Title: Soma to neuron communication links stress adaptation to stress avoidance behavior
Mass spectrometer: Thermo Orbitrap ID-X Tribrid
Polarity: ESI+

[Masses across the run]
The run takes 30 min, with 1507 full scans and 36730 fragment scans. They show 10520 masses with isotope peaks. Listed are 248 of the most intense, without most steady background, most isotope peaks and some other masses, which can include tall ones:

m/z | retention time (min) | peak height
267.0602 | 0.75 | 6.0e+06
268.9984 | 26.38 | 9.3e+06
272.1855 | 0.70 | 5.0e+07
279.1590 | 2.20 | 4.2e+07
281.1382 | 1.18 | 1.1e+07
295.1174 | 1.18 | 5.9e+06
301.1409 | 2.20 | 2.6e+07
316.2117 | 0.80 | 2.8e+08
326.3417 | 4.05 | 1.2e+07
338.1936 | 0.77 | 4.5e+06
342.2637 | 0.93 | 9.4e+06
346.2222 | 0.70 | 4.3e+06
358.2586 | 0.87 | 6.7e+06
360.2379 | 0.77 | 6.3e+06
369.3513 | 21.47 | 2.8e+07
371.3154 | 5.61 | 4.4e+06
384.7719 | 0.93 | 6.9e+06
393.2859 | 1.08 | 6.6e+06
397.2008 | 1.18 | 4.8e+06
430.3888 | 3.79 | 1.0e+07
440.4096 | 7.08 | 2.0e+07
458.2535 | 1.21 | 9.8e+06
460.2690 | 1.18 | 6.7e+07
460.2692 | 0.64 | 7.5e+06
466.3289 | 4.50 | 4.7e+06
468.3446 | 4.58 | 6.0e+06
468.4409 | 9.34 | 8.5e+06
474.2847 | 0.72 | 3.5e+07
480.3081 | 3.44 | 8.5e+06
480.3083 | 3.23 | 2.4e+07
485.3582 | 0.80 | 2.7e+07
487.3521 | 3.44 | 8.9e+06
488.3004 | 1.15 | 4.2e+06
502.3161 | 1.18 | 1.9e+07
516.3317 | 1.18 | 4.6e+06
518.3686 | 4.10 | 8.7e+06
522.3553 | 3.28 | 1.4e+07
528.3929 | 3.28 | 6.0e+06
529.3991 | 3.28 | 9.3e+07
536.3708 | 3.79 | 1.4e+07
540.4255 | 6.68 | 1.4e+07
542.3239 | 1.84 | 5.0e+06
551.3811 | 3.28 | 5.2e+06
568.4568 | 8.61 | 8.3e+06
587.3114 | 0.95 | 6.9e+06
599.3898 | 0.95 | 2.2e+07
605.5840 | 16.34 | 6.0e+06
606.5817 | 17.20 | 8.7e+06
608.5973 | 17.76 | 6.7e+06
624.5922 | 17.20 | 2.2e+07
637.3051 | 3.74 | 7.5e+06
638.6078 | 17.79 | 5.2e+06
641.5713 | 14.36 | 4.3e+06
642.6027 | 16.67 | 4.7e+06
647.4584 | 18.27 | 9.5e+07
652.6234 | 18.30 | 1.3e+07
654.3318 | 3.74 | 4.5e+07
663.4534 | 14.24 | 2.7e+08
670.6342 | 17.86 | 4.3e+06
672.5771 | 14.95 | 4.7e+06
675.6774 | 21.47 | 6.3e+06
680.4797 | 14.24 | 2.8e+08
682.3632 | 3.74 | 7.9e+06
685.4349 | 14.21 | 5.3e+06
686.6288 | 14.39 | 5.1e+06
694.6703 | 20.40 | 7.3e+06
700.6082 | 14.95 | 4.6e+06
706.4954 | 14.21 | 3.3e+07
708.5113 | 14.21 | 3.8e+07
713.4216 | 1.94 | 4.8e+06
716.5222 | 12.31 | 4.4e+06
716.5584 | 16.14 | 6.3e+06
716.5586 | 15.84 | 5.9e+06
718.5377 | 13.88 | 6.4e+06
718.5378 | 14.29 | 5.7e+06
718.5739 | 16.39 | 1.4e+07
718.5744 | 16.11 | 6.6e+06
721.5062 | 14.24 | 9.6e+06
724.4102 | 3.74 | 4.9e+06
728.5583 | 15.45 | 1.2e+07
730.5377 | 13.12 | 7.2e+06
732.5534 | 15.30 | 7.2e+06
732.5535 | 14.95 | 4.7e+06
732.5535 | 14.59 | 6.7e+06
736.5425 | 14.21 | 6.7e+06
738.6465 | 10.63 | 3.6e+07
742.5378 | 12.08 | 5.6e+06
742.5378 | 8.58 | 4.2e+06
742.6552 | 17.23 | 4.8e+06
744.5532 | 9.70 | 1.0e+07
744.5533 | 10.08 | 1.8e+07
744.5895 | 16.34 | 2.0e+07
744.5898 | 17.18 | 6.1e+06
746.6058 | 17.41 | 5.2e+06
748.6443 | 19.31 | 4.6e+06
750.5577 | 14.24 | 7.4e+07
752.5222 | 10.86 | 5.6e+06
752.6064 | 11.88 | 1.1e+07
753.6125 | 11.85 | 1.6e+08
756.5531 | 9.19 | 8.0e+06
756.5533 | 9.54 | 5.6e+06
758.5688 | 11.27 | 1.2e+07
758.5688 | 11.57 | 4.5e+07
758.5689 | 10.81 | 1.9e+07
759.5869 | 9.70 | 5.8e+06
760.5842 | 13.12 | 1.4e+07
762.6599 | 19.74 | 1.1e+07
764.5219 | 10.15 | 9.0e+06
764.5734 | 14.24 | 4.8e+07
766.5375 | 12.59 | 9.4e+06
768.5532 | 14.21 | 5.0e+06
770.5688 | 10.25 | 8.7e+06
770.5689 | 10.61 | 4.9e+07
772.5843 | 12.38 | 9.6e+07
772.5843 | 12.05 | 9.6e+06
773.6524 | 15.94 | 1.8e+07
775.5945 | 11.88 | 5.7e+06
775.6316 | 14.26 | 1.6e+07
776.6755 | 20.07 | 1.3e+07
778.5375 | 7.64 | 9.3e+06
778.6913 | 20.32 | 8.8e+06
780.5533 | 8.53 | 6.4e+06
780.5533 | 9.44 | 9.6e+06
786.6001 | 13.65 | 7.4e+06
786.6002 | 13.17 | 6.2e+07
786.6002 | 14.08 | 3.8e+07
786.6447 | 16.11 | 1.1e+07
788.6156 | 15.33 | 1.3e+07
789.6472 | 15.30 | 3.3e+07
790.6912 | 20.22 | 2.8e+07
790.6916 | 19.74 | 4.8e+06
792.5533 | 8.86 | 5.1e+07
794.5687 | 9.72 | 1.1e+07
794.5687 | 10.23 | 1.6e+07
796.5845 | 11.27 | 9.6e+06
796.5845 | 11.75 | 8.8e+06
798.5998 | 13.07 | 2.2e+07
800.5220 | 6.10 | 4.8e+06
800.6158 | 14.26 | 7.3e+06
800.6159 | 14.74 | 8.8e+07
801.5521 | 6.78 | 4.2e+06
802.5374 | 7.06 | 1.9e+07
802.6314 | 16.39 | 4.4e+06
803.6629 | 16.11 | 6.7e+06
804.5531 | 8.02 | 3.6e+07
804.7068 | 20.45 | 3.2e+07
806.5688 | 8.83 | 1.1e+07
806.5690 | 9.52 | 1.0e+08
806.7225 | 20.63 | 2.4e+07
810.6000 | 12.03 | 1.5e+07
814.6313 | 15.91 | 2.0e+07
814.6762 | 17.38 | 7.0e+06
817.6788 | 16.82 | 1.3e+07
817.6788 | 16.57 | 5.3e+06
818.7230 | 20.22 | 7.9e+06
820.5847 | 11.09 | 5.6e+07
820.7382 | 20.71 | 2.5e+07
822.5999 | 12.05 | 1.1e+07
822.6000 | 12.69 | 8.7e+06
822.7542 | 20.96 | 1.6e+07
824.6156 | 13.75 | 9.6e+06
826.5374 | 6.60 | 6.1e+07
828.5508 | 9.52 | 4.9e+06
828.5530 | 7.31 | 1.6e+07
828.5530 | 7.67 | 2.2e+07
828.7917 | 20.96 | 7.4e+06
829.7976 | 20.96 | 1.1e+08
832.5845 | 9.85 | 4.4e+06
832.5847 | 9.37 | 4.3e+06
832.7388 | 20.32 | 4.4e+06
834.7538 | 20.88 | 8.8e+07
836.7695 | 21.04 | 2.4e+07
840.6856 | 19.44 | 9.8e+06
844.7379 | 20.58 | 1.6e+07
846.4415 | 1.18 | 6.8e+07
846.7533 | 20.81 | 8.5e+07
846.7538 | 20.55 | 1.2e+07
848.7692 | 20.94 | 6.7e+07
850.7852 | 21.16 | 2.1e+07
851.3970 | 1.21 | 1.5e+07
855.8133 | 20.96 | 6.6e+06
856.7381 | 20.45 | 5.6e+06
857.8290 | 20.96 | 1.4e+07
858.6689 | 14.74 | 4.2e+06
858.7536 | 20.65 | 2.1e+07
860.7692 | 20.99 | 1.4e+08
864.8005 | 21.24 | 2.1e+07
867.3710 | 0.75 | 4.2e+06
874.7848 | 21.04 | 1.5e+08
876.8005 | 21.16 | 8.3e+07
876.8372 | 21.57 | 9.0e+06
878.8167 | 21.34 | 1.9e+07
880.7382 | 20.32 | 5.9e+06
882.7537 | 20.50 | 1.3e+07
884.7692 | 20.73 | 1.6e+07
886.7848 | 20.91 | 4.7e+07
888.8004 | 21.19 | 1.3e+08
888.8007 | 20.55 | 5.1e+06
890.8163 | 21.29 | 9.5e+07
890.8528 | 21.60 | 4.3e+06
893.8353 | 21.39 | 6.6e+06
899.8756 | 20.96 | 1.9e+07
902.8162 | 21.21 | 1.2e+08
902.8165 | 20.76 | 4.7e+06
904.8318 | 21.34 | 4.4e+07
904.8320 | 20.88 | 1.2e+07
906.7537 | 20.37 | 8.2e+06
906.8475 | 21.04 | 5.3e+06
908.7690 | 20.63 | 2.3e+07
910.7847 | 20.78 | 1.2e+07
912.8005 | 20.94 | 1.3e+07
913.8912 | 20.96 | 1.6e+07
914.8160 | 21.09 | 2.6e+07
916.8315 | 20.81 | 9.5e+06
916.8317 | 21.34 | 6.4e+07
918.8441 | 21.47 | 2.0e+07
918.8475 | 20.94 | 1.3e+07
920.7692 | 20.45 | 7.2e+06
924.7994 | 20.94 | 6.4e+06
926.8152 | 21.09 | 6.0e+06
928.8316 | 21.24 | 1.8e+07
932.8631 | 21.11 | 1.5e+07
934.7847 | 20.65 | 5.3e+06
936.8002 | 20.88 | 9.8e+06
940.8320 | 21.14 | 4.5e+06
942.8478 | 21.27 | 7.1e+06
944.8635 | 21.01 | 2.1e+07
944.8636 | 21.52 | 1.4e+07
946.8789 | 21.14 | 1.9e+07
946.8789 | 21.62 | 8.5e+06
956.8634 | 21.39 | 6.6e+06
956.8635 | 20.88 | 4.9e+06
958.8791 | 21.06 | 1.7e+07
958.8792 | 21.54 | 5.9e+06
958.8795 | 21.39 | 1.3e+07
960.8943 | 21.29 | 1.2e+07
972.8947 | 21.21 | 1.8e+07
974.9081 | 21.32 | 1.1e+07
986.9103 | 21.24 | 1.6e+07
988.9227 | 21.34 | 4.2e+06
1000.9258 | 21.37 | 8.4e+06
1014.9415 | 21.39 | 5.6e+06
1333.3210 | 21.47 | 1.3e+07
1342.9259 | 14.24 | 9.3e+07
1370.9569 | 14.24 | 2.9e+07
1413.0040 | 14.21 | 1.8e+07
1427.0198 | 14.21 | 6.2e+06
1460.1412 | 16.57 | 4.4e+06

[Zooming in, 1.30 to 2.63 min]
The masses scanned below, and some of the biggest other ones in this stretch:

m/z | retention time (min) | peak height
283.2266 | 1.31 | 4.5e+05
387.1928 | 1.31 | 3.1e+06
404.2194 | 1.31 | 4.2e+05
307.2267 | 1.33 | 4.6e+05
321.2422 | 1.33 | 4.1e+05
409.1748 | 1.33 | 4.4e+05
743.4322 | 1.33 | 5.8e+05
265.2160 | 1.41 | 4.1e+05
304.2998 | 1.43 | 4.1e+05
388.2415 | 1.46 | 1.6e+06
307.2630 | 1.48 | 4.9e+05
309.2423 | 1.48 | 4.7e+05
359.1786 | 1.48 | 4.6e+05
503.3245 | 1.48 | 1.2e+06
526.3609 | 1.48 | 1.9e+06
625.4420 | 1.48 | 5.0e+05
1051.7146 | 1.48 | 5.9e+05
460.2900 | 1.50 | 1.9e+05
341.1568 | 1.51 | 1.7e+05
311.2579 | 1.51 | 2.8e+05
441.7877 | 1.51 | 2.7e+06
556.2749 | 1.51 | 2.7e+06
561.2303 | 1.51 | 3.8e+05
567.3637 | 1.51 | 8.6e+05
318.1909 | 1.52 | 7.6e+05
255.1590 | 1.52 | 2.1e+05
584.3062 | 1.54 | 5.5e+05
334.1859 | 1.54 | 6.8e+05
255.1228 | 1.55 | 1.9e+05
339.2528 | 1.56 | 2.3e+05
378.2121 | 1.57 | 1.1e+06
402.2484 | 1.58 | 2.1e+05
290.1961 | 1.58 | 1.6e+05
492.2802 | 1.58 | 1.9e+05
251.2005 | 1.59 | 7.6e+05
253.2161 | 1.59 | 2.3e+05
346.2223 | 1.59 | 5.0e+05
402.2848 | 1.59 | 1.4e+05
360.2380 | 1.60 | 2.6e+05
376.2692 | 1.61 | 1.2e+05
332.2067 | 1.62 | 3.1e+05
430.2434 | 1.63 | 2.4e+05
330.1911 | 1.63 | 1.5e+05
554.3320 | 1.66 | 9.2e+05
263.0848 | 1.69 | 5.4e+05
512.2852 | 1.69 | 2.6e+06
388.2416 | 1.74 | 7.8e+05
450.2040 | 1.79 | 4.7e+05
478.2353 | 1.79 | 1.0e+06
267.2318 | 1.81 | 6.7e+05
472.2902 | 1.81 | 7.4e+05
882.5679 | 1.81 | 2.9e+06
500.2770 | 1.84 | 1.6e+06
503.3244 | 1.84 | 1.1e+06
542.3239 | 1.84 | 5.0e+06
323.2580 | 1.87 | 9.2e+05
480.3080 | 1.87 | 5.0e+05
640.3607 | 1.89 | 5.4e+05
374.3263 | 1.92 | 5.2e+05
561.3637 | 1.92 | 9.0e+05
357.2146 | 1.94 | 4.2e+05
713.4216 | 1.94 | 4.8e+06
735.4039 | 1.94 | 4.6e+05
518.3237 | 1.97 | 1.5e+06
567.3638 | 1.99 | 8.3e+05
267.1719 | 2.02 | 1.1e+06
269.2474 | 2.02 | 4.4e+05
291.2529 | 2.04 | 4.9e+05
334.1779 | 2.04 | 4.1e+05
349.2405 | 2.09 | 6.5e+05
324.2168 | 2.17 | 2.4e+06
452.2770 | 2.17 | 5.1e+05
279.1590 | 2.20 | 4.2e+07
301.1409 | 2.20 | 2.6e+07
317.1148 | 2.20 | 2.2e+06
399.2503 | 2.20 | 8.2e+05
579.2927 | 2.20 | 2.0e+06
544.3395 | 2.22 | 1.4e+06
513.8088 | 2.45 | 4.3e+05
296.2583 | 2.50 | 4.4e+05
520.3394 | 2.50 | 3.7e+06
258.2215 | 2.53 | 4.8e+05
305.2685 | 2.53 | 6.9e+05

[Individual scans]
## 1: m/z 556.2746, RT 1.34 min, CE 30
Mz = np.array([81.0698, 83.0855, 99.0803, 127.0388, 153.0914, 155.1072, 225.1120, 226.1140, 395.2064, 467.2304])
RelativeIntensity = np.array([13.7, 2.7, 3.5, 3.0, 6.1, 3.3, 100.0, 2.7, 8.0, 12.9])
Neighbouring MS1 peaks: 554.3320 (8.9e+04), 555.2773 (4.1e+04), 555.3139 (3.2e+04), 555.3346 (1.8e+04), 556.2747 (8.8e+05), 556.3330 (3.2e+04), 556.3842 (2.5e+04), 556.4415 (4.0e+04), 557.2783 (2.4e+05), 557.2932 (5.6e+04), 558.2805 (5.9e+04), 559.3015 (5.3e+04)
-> Ion C27H42NO11+, likely [M+NH4]+ of C27H38O11; structure open.
Candidates for C27H38O11 [M+NH4]+, with the chance of each:
- C=CC(=O)OCC(CC)(COCCC(=O)OCC(CC)(COC(=O)C=C)COC(=O)C=C)COC(=O)C=C (0.46)
- C=CC(=O)OCCC(=O)OCC(CC)(COCC(CC)(COC(=O)C=C)COC(=O)C=C)COC(=O)C=C (in silico) (0.04)
- none of these (0.50)
Fragment ions:
- 81.0698 = C6H9+
- 153.0914 = C9H13O2+
- 225.1120 = C12H17O4+
- 395.2064 = C21H31O7+ loss of C6H11NO4
- 467.2304 = C27H33NO6+•

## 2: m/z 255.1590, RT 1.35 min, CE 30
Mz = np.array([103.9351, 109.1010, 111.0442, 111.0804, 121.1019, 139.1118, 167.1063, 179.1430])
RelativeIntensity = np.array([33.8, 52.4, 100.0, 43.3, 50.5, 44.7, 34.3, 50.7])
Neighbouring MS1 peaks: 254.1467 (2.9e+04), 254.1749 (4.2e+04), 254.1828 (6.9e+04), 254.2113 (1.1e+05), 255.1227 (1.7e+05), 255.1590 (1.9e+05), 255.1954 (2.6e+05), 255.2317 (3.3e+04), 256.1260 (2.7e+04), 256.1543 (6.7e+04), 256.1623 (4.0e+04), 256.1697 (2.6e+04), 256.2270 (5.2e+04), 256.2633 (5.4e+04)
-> Ion formula probably C14H23O4+. The spectrum may be mixed.
Fragment ions:
- 109.1010 = C8H13+ loss of C6H10O4
- 111.0442 = C6H7O2+ loss of C8H16O2
- 111.0804 = C7H11O+ loss of C7H12O3
- 121.1019 = C9H13+ loss of C5H10O4
- 139.1118 = C9H15O+ loss of C5H8O3
- 167.1063 = C10H15O2+ loss of C4H8O2
- 179.1430 = C12H19O+ loss of C2H4O3

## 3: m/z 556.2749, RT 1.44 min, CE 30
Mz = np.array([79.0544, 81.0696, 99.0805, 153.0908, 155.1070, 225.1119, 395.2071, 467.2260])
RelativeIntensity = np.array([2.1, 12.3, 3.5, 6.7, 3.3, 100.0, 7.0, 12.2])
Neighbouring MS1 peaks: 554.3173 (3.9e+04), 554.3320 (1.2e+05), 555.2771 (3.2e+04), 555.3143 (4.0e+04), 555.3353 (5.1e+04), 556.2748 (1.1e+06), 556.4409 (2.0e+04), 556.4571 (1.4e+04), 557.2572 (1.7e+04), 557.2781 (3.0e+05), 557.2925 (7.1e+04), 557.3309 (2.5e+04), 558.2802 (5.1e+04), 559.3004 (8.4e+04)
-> Ion C27H42NO11+, likely [M+NH4]+ of C27H38O11; structure open.
Candidates for C27H38O11 [M+NH4]+, with the chance of each:
- C=CC(=O)OCC(CC)(COCCC(=O)OCC(CC)(COC(=O)C=C)COC(=O)C=C)COC(=O)C=C (0.46)
- C=CC(=O)OCCC(=O)OCC(CC)(COCC(CC)(COC(=O)C=C)COC(=O)C=C)COC(=O)C=C (in silico) (0.04)
- none of these (0.50)
Fragment ions:
- 81.0696 = C6H9+
- 153.0908 = C9H13O2+
- 225.1119 = C12H17O4+
- 467.2260 = C24H35O9+ loss of C3H7NO2

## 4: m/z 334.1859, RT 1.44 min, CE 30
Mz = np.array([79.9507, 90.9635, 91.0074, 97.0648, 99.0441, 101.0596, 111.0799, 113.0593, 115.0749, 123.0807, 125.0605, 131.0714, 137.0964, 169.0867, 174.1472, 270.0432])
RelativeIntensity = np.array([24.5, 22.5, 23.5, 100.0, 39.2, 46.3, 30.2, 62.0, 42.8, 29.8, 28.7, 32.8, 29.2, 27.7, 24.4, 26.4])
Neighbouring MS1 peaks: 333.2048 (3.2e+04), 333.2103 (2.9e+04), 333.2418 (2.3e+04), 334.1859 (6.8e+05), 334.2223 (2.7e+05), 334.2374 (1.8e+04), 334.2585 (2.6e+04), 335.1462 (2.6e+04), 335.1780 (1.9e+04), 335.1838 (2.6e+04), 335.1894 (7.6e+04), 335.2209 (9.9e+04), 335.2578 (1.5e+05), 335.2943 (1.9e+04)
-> Ion C15H28NO7+, likely [M+NH4]+ of C15H24O7; structure open.
Fragment ions:
- 97.0648 = C6H9O+
- 99.0441 = C5H7O2+
- 101.0596 = C5H9O2+
- 111.0799 = C7H11O+
- 113.0593 = C6H9O2+
- 115.0749 = C6H11O2+
- 123.0807 = C8H11O+
- 137.0964 = C9H13O+ loss of C6H15NO6

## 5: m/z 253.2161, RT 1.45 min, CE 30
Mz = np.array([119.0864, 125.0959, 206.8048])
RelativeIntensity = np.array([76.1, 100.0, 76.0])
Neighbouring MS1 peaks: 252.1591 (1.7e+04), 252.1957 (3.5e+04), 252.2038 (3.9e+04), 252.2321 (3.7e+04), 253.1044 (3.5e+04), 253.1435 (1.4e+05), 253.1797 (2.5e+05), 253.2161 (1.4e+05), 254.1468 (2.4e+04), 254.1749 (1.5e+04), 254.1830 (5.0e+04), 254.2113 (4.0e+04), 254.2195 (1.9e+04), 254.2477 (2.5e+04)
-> Ion formula probably C16H29O2+. The spectrum may be mixed.

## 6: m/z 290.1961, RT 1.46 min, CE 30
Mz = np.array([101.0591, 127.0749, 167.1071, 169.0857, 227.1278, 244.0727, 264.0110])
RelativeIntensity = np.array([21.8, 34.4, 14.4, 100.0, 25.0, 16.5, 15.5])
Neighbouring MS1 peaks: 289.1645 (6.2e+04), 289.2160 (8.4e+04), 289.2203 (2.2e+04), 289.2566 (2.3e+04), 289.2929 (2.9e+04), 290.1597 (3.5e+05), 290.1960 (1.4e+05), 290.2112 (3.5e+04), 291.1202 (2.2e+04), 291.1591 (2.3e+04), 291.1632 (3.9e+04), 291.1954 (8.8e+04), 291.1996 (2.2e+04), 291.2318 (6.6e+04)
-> Ion formula probably C14H28NO5+. This scan alone may not settle the call. Much of the strong signal is not assigned to this ion. The spectrum may be mixed.

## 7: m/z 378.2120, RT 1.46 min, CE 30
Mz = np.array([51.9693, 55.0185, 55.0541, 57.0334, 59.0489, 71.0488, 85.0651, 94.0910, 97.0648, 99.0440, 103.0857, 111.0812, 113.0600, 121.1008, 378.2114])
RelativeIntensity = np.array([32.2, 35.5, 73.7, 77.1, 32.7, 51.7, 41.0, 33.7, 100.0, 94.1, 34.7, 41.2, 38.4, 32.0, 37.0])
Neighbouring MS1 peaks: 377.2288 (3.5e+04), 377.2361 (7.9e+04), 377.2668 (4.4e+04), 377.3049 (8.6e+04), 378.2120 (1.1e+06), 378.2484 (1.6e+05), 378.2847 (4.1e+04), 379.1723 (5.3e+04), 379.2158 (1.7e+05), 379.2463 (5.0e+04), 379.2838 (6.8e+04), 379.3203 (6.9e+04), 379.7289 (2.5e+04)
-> Ion C17H32NO8+, likely [M+NH4]+ of C17H28O8; structure open. This scan alone may not settle the call.
Candidates for C17H28O8 [M+NH4]+, with the chance of each:
- C(OCC(COCC1CO1)(COCC1CO1)COCC1CO1)C1CO1 (0.34)
- CCC(=O)OCC(COC(=O)CC)(COC(=O)CC)COC(=O)CC (0.05)
- none of these (0.61)
Fragment ions:
- 55.0185 = C3H3O+
- 55.0541 = C4H7+
- 57.0334 = C3H5O+
- 59.0489 = C3H7O+
- 71.0488 = C4H7O+
- 85.0651 = C5H9O+
- 97.0648 = C6H9O+
- 99.0440 = C5H7O2+
- 111.0812 = C7H11O+
- 113.0600 = C6H9O2+
- 121.1008 = C9H13+
- 378.2114 = C17H32NO8+ (precursor)

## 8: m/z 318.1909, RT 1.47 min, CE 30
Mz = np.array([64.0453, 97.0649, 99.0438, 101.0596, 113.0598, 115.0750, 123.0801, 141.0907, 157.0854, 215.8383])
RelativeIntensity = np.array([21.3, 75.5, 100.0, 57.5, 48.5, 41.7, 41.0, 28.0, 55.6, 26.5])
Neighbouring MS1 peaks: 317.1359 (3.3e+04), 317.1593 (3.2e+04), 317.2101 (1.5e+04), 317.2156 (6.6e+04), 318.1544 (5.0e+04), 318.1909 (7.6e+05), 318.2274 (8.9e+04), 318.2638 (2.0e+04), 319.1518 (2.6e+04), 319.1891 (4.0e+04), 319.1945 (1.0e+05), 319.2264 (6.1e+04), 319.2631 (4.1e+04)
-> Ion formula probably C15H28NO6+.
Fragment ions:
- 97.0649 = C6H9O+
- 99.0438 = C5H7O2+
- 101.0596 = C5H9O2+
- 113.0598 = C6H9O2+
- 115.0750 = C6H11O2+
- 123.0801 = C8H11O+ loss of C7H17NO5
- 141.0907 = C8H13O2+ loss of C7H15NO4
- 157.0854 = C8H13O3+ loss of C7H15NO3

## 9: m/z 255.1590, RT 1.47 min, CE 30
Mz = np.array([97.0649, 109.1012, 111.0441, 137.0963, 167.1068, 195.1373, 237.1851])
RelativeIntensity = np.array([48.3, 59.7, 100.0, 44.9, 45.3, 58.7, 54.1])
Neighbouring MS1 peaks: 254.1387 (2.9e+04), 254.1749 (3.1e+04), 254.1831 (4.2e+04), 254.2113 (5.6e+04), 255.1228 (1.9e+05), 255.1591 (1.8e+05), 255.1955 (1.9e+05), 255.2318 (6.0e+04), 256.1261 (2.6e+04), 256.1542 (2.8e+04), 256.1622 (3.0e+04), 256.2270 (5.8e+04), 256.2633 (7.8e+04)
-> Ion formula probably C14H23O4+. The spectrum may be mixed.
Fragment ions:
- 97.0649 = C6H9O+ loss of C8H14O3
- 109.1012 = C8H13+ loss of C6H10O4
- 111.0441 = C6H7O2+ loss of C8H16O2
- 137.0963 = C9H13O+ loss of C5H10O3
- 167.1068 = C10H15O2+ loss of C4H8O2
- 195.1373 = C12H19O2+ loss of C2H4O2

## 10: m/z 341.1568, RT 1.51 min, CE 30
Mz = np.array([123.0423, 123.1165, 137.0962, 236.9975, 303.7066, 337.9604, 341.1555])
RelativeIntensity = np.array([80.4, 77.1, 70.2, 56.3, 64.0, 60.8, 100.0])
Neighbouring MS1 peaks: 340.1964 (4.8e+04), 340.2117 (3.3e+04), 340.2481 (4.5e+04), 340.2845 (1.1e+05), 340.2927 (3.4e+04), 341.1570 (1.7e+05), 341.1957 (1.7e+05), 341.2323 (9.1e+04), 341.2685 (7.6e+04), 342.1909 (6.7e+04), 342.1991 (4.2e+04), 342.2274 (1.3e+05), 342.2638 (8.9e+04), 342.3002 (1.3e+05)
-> Ion formula C15H26NaO7+; adduct and structure open. Another ion of the same compound would help confirm this.
Fragment ions:
- 123.0423 = C5H8NaO2+
- 123.1165 = C9H15+
- 137.0962 = C9H13O+
- 341.1555 = C15H26NaO7+ (precursor)

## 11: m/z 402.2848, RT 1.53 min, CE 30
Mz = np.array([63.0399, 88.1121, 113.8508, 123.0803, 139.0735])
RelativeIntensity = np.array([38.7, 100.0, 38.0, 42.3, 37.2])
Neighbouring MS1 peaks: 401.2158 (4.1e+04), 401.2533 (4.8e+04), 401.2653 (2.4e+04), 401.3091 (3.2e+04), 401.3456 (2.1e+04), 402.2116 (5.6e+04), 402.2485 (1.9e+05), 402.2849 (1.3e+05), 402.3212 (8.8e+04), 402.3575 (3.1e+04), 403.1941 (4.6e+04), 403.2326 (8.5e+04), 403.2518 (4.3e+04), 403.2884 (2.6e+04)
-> Ion formula probably C21H40NO6+. The spectrum may be mixed.
Fragment ions:
- 88.1121 = C5H14N+
- 123.0803 = C8H11O+

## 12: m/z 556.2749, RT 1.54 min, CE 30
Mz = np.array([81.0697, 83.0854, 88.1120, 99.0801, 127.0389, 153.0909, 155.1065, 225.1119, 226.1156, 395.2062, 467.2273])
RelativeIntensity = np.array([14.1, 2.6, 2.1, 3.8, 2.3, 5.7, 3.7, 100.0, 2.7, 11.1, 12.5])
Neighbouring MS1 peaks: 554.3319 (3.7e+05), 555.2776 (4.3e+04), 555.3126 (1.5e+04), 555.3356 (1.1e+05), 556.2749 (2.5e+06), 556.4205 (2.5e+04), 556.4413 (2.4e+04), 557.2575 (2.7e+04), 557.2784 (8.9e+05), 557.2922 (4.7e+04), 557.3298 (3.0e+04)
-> Ion C27H42NO11+, likely [M+NH4]+ of C27H38O11; structure open. Likely class: Carboxylic acids and derivatives.
Candidates for C27H38O11 [M+NH4]+, with the chance of each:
- C=CC(=O)OCC(CC)(COCCC(=O)OCC(CC)(COC(=O)C=C)COC(=O)C=C)COC(=O)C=C (0.46)
- C=CC(=O)OCCC(=O)OCC(CC)(COCC(CC)(COC(=O)C=C)COC(=O)C=C)COC(=O)C=C (in silico) (0.04)
- none of these (0.50)
Fragment ions:
- 81.0697 = C6H9+
- 153.0909 = C9H13O2+
- 225.1119 = C12H17O4+
- 395.2062 = C21H31O7+ loss of C6H11NO4
- 467.2273 = C24H35O9+ loss of C3H7NO2

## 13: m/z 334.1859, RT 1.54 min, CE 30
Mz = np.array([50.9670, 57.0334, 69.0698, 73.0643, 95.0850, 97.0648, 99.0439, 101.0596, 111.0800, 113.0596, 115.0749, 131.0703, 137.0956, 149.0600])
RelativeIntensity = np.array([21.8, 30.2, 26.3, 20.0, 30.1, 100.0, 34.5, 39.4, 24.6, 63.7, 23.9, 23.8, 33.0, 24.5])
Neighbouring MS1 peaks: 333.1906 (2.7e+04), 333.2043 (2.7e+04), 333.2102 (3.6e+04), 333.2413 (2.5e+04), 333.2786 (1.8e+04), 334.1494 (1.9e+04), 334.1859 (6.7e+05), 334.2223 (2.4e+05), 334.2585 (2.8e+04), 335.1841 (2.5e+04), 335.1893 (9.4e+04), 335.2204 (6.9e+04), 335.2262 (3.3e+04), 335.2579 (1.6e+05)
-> Ion formula C15H28NO7+; adduct and structure open.
Fragment ions:
- 57.0334 = C3H5O+
- 69.0698 = C5H9+
- 73.0643 = C4H9O+
- 95.0850 = C7H11+
- 97.0648 = C6H9O+
- 99.0439 = C5H7O2+
- 101.0596 = C5H9O2+
- 111.0800 = C7H11O+
- 113.0596 = C6H9O2+
- 115.0749 = C6H11O2+
- 131.0703 = C6H11O3+
- 137.0956 = C9H13O+ loss of C6H15NO6
- 149.0600 = C9H9O2+

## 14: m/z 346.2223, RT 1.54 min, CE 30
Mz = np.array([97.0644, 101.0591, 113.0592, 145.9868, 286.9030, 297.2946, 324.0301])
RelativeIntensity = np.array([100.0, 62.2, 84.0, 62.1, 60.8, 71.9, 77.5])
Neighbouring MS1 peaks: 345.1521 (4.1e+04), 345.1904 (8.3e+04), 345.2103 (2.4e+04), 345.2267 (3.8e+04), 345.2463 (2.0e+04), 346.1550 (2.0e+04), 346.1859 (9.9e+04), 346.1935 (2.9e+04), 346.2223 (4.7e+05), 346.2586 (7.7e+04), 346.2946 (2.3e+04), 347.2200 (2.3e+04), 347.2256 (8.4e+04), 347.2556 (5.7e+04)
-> Ion formula probably C17H32NO6+. Much of the strong signal is not assigned to this ion.

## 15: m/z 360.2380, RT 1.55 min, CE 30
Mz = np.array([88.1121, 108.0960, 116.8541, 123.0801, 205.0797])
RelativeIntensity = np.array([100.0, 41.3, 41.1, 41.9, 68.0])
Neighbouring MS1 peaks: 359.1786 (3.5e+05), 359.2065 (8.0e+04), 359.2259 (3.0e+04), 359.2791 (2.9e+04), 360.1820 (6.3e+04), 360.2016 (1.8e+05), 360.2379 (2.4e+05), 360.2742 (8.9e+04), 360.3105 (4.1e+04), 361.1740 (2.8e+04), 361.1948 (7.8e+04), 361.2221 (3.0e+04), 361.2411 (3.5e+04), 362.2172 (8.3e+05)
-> Ion formula probably C18H34NO6+. The spectrum may be mixed.

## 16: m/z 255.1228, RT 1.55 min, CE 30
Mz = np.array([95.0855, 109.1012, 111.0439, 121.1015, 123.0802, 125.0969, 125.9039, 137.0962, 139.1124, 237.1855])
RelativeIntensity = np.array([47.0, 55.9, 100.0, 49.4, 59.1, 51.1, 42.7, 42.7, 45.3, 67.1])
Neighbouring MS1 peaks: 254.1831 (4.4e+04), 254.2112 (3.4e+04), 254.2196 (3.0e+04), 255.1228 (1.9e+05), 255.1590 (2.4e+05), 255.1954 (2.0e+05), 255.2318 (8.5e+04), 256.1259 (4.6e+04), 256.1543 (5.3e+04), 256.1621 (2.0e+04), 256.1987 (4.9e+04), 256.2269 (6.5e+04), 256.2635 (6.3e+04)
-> Ion formula probably C13H19O5+. This scan alone may not settle the call. The spectrum may be mixed.
Fragment ions:
- 95.0855 = C7H11+ loss of C6H8O5
- 109.1012 = C8H13+ loss of C5H6O5
- 111.0439 = C6H7O2+ loss of C7H12O3
- 121.1015 = C9H13+ loss of C4H6O5
- 123.0802 = C8H11O+ loss of C5H8O4
- 137.0962 = C9H13O+ loss of C4H6O4
- 139.1124 = C9H15O+ loss of C4H4O4

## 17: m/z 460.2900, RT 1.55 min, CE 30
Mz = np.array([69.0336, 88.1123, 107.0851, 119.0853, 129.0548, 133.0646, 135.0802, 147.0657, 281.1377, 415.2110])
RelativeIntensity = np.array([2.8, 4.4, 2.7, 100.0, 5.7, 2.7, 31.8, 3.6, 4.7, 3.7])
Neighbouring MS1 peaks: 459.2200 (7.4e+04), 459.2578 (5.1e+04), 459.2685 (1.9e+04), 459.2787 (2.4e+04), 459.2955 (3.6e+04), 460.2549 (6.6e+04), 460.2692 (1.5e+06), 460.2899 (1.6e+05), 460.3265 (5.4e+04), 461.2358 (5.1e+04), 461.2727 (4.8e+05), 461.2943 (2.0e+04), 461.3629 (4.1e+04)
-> Ion formula probably C23H42NO8+. The call may need more than this one scan. The spectrum may be mixed.
Fragment ions:
- 119.0853 = C9H11+
- 129.0548 = C6H9O3+
- 135.0802 = C9H11O+

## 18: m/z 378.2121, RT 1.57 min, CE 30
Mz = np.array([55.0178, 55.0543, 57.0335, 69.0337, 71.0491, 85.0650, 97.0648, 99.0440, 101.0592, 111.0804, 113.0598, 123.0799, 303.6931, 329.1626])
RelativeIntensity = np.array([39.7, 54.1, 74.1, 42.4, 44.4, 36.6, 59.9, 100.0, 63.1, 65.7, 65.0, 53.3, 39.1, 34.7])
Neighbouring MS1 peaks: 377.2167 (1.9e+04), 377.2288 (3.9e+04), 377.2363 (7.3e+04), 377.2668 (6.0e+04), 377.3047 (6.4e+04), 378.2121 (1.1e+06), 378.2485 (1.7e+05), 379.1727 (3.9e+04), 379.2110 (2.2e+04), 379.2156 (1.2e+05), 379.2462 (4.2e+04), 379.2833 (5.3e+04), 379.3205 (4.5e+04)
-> Ion C17H32NO8+, likely [M+NH4]+ of C17H28O8; structure open.
Candidates for C17H28O8 [M+NH4]+, with the chance of each:
- C(OCC(COCC1CO1)(COCC1CO1)COCC1CO1)C1CO1 (0.28)
- CCC(=O)OCC(COC(=O)CC)(COC(=O)CC)COC(=O)CC (0.05)
- none of these (0.67)
Fragment ions:
- 55.0178 = C3H3O+
- 55.0543 = C4H7+
- 57.0335 = C3H5O+
- 69.0337 = C4H5O+
- 71.0491 = C4H7O+
- 85.0650 = C5H9O+
- 97.0648 = C6H9O+
- 99.0440 = C5H7O2+
- 101.0592 = C5H9O2+
- 111.0804 = C7H11O+
- 113.0598 = C6H9O2+
- 123.0799 = C8H11O+

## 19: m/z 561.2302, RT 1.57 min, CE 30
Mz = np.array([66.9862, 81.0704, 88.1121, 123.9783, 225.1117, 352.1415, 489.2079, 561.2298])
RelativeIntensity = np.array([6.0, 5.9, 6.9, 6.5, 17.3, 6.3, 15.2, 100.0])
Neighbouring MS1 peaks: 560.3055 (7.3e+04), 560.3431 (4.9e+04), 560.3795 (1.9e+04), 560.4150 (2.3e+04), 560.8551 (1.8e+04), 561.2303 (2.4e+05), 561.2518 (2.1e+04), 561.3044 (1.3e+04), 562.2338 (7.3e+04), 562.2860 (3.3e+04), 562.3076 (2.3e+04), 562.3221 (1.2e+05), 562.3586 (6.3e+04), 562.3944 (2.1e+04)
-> This mass peaks at the same time as that of scan 1, and together they fit one molecule, C27H38O11, as [M+NH4]+ there and [M+Na]+ here. The ion is then C27H38NaO11+.
Fragment ions:
- 81.0704 = C6H9+
- 225.1117 = C12H17O4+
- 489.2079 = C24H34NaO9+ loss of C3H4O2
- 561.2298 = C27H38NaO11+ (precursor)

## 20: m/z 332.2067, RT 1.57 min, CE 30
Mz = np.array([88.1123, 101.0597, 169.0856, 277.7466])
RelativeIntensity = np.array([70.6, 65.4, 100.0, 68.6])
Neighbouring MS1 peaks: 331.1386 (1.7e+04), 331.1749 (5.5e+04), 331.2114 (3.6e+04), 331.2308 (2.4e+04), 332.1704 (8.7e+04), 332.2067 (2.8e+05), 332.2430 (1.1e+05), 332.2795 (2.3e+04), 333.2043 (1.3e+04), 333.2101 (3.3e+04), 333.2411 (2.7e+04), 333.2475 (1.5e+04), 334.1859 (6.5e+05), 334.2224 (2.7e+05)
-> Ion formula probably C16H30NO6+. This scan alone may not settle the call.
Fragment ions:
- 88.1123 = C5H14N+
- 101.0597 = C5H9O2+
- 169.0856 = C9H13O3+ loss of C7H17NO3

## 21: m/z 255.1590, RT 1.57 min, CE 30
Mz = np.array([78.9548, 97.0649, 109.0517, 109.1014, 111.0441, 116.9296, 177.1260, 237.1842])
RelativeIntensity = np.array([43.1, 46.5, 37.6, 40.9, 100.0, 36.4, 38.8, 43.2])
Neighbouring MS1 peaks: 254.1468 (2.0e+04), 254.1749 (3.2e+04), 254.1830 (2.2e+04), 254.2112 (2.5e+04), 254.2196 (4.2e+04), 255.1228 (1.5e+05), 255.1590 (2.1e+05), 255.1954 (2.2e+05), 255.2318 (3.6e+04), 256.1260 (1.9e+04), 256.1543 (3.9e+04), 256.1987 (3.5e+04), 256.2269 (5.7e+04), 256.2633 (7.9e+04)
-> Ion formula probably C14H23O4+. This scan alone may not settle the call. The spectrum may be mixed.

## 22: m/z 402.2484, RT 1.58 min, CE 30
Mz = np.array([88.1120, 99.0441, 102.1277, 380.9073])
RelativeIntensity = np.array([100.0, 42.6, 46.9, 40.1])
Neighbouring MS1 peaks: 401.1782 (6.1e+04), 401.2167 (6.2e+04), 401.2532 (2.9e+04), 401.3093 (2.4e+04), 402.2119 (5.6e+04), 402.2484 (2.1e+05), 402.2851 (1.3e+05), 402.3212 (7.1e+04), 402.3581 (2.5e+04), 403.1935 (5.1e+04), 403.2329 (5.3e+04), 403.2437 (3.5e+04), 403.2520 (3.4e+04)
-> Ion formula probably C20H36NO7+. Another ion of the same compound would help confirm this. The spectrum may be mixed.
Fragment ions:
- 88.1120 = C5H14N+
- 99.0441 = C5H7O2+
- 102.1277 = C6H16N+

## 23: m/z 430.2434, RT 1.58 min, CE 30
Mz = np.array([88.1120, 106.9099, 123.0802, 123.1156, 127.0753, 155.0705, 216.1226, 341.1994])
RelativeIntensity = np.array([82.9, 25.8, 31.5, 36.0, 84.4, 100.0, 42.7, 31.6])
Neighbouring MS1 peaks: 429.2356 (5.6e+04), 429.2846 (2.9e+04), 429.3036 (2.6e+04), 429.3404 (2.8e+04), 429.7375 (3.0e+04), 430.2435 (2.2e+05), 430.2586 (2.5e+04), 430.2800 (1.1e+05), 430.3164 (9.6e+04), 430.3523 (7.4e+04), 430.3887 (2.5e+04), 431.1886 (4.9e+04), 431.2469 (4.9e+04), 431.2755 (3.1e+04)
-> Ion formula probably C21H36NO8+. The spectrum may be mixed.
Fragment ions:
- 123.0802 = C8H11O+
- 123.1156 = C9H15+
- 127.0753 = C7H11O2+
- 155.0705 = C8H11O3+
- 216.1226 = C10H18NO4+

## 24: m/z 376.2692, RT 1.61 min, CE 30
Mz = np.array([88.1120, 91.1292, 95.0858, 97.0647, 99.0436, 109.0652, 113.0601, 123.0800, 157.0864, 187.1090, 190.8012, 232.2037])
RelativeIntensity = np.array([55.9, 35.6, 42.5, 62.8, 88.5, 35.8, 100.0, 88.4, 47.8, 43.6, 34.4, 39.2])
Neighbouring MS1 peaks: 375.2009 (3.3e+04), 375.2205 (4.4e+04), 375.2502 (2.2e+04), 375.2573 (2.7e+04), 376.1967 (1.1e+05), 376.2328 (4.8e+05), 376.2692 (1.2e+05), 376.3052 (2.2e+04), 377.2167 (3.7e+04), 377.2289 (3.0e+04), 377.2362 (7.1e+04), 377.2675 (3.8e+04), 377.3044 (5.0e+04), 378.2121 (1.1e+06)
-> Ion formula probably C19H38NO6+. Another ion of the same compound would help confirm this. The spectrum may be mixed.
Fragment ions:
- 88.1120 = C5H14N+
- 95.0858 = C7H11+
- 97.0647 = C6H9O+
- 99.0436 = C5H7O2+
- 109.0652 = C7H9O+
- 113.0601 = C6H9O2+
- 123.0800 = C8H11O+
- 157.0864 = C8H13O3+

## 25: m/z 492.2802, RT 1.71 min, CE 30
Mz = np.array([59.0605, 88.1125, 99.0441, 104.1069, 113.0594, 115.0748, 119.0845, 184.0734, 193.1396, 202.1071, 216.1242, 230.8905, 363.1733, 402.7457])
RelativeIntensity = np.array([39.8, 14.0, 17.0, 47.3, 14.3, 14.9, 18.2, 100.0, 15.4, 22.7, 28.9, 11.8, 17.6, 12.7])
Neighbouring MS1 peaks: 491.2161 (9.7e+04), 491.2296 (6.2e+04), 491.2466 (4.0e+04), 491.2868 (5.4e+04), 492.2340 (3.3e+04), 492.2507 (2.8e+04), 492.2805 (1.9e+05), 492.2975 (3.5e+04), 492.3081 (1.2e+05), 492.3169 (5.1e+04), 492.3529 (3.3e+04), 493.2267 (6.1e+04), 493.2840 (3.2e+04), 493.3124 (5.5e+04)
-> By mass alone: 115.0748 C6H11O2+, 113.0594 C6H9O2+, 104.1069 C5H14NO+, 99.0441 C5H7O2+, 59.0605 C2H7N2+. Often a marker: 104.1069 (choline); isomers are possible. The spectrum may be mixed.

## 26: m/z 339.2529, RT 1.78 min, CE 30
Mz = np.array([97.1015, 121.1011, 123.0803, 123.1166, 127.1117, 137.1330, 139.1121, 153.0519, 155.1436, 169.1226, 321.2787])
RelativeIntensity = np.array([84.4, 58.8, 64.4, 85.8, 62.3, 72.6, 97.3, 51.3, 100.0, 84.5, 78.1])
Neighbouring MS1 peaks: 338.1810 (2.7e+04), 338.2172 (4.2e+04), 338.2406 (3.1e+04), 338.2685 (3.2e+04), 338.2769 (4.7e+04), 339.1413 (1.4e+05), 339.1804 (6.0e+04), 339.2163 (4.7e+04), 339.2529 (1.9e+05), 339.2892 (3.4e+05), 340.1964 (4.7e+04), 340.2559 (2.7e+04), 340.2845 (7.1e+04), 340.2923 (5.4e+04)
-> Ion formula probably C20H35O4+. The spectrum may be mixed.
Candidates for C20H34O4 [M+H]+, with the chance of each:
- CCC=CC(CC)CC(=O)C=C(C)CC(CC)C(O)CC(=O)OC (0.11)
- CC(C)C1CC(CC(C)(C)C2C(C(=O)O)C2(C)C)CCC1C(=O)O (0.05)
- none of these (0.84)
Fragment ions:
- 97.1015 = C7H13+
- 121.1011 = C9H13+
- 123.0803 = C8H11O+
- 123.1166 = C9H15+
- 127.1117 = C8H15O+
- 137.1330 = C10H17+
- 139.1121 = C9H15O+
- 155.1436 = C10H19O+ loss of C10H16O3
- 169.1226 = C10H17O2+ loss of C10H18O2

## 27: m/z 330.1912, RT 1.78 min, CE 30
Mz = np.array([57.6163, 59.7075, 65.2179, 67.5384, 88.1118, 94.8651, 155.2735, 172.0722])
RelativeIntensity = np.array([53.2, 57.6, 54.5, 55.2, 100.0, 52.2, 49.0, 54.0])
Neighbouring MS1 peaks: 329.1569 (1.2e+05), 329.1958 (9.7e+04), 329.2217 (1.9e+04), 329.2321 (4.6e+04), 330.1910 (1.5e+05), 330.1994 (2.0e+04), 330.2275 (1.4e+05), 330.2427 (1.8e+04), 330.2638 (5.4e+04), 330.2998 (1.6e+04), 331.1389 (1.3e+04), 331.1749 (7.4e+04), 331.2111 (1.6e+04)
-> Ion formula probably C16H28NO6+. This scan alone may not settle the call. Much of the strong signal is not assigned to this ion. The spectrum may be mixed.

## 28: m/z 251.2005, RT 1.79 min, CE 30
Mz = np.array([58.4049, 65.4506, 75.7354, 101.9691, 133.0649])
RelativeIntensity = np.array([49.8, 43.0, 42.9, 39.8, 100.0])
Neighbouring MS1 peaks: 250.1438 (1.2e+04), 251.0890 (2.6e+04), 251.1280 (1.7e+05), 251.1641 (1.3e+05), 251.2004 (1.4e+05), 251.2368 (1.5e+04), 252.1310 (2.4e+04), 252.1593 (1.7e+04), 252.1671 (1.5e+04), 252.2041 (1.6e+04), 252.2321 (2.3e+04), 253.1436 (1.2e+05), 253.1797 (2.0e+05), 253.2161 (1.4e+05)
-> Ion formula C16H27O2+; adduct and structure open. This scan alone may not settle the call. Much of the strong signal is not assigned to this ion. The spectrum may be mixed.

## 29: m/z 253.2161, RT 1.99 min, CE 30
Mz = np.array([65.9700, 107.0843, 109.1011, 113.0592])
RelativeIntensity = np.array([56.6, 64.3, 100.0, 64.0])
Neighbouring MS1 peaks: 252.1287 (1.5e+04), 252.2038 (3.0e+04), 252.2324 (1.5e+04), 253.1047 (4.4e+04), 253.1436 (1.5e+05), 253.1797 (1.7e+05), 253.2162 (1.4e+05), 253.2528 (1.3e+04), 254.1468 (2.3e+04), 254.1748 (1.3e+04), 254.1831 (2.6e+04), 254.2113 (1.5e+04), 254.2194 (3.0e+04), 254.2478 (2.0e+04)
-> Ion formula C16H29O2+; adduct and structure open.
Fragment ions:
- 109.1011 = C8H13+ loss of C8H16O2
- 113.0592 = C6H9O2+ loss of C10H20

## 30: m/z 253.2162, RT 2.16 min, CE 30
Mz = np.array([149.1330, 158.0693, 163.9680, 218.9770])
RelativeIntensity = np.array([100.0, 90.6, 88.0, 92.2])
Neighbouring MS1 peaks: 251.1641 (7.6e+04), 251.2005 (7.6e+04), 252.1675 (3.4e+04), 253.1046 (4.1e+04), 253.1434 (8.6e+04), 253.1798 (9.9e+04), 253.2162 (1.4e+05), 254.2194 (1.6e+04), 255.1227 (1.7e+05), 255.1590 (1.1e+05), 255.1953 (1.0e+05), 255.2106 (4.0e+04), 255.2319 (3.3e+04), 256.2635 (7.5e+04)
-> Ion formula probably C16H29O2+. This scan alone may not settle the call. The spectrum may be mixed.

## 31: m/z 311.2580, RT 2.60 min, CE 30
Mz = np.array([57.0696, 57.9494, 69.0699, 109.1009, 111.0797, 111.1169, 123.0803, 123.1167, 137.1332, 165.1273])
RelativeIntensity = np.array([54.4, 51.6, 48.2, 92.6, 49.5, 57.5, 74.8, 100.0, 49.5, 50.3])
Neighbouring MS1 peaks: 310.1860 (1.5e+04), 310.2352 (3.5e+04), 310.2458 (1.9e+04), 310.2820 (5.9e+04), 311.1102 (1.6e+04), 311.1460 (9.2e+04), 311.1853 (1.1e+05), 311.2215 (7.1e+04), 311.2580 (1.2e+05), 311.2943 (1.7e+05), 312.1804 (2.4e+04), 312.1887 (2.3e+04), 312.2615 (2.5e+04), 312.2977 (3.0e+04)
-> Ion formula C19H35O3+; adduct and structure open.
Candidates for C19H34O3 [M+H]+, with the chance of each:
- CCC(C)CC(C)CC(C)CC(C)C1=C(C)C(=O)C(C)(O)O1 (0.20)
- none of these (0.80)
Fragment ions:
- 57.0696 = C4H9+
- 69.0699 = C5H9+
- 109.1009 = C8H13+
- 111.0797 = C7H11O+
- 111.1169 = C8H15+
- 123.0803 = C8H11O+ loss of C11H24O2
- 123.1167 = C9H15+ loss of C10H20O3
- 137.1332 = C10H17+ loss of C9H18O3
- 165.1273 = C11H17O+ loss of C8H18O2

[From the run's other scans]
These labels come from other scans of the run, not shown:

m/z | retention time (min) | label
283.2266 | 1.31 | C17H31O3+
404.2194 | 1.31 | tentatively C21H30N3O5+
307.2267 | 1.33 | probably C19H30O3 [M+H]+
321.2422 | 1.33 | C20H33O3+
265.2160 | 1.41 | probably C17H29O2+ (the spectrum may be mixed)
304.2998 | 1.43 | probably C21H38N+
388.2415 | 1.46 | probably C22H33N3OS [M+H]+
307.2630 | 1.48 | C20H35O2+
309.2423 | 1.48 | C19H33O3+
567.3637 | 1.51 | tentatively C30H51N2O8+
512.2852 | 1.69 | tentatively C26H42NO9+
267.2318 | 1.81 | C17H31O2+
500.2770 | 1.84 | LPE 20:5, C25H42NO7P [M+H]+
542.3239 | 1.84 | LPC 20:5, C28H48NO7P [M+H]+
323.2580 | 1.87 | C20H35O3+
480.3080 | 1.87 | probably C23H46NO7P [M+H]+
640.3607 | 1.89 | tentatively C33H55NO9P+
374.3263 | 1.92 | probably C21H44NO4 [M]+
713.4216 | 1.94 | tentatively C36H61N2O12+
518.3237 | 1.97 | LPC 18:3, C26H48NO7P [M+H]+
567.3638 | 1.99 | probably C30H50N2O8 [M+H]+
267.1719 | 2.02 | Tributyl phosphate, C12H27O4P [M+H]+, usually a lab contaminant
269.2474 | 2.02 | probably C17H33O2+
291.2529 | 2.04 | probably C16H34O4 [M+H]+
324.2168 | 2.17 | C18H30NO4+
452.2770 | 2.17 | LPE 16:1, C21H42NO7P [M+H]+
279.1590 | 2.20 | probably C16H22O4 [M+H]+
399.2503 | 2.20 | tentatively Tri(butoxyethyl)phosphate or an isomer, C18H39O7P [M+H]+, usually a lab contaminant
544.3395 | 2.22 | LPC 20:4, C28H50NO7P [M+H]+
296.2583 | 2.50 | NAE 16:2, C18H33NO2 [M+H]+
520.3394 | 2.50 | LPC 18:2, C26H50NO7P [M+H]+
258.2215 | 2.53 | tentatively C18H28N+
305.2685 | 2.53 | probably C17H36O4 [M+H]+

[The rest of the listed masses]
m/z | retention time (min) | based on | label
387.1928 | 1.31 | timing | probably [M+H]+ of the molecule that gives 404.2194 (tentatively C21H26N2O5)
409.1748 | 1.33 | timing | probably [M+Na]+ of the molecule that gives 404.2194 (tentatively C21H26N2O5)
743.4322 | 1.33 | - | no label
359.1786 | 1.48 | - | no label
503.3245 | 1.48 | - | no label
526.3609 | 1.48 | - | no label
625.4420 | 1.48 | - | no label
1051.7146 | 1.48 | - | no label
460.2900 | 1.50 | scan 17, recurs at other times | tentatively C23H42NO8+ (the spectrum may be mixed) (perhaps background, or a peak's tail)
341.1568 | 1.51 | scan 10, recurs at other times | probably C15H26NaO7+ (perhaps background, or a peak's tail)
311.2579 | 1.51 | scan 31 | C19H35O3+
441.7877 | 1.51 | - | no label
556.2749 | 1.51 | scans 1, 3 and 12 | probably C27H38O11 [M+NH4]+
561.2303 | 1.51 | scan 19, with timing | probably [M+Na]+ of the molecule that gives 556.2749 (C27H38O11)
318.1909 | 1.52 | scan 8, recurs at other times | tentatively C15H28NO6+ (perhaps background, or a peak's tail)
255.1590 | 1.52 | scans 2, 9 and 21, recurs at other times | tentatively C14H23O4+ (the spectrum may be mixed) (perhaps background, or a peak's tail)
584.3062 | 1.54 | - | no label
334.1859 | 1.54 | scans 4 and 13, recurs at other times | probably C15H24O7 [M+NH4]+ (perhaps background, or a peak's tail)
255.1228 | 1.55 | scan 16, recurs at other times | tentatively C13H19O5+ (the spectrum may be mixed) (perhaps background, or a peak's tail)
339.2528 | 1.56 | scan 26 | tentatively C20H35O4+ (the spectrum may be mixed)
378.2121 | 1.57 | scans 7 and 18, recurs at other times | probably C17H28O8 [M+NH4]+ (perhaps background, or a peak's tail)
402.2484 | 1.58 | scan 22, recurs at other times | tentatively C20H36NO7+ (the spectrum may be mixed) (perhaps background, or a peak's tail)
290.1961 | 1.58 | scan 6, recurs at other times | tentatively C14H28NO5+ (the spectrum may be mixed) (perhaps background, or a peak's tail)
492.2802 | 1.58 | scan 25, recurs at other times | no label (perhaps background, or a peak's tail)
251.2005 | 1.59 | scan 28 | probably C16H27O2+ (the spectrum may be mixed)
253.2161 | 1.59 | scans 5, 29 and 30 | tentatively C16H29O2+ (the spectrum may be mixed)
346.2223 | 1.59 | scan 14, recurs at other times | tentatively C17H32NO6+ (the spectrum may be mixed) (perhaps background, or a peak's tail)
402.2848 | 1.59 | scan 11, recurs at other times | tentatively C21H40NO6+ (the spectrum may be mixed) (perhaps background, or a peak's tail)
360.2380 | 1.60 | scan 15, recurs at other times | tentatively C18H34NO6+ (the spectrum may be mixed) (perhaps background, or a peak's tail)
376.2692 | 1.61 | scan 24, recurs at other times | tentatively C19H38NO6+ (the spectrum may be mixed) (perhaps background, or a peak's tail)
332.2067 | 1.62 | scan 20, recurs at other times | tentatively C16H30NO6+ (perhaps background, or a peak's tail)
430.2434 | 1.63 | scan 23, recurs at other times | tentatively C21H36NO8+ (the spectrum may be mixed) (perhaps background, or a peak's tail)
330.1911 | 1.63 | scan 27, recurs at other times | tentatively C16H28NO6+ (the spectrum may be mixed) (perhaps background, or a peak's tail)
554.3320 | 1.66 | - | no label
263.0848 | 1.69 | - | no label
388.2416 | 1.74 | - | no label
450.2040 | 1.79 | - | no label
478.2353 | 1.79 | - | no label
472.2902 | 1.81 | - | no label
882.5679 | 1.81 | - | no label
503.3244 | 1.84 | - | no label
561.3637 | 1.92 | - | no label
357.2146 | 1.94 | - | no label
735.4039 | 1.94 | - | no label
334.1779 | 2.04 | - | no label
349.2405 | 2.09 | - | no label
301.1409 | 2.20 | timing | probably [M+Na]+ of the molecule that gives 279.1590 (C16H22O4)
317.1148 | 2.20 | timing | probably [M+K]+ of the molecule that gives 279.1590 (C16H22O4)
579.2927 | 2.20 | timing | probably [2M+Na]+ of the molecule that gives 279.1590 (C16H22O4)
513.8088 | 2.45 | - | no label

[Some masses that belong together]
- At 1.31 min, 3 masses probably come from one molecule, C21H26N2O5: 404.2194 [M+NH4]+, 387.1928 [M+H]+ and 409.1748 [M+Na]+.
- At 1.51 min, 2 masses probably come from one molecule, C27H38O11: 556.2749 [M+NH4]+ and 561.2303 [M+Na]+.
- At 2.20 min, 4 masses probably come from one molecule, C16H22O4: 279.1590 [M+H]+, 301.1409 [M+Na]+, 317.1148 [M+K]+ and 579.2927 [2M+Na]+.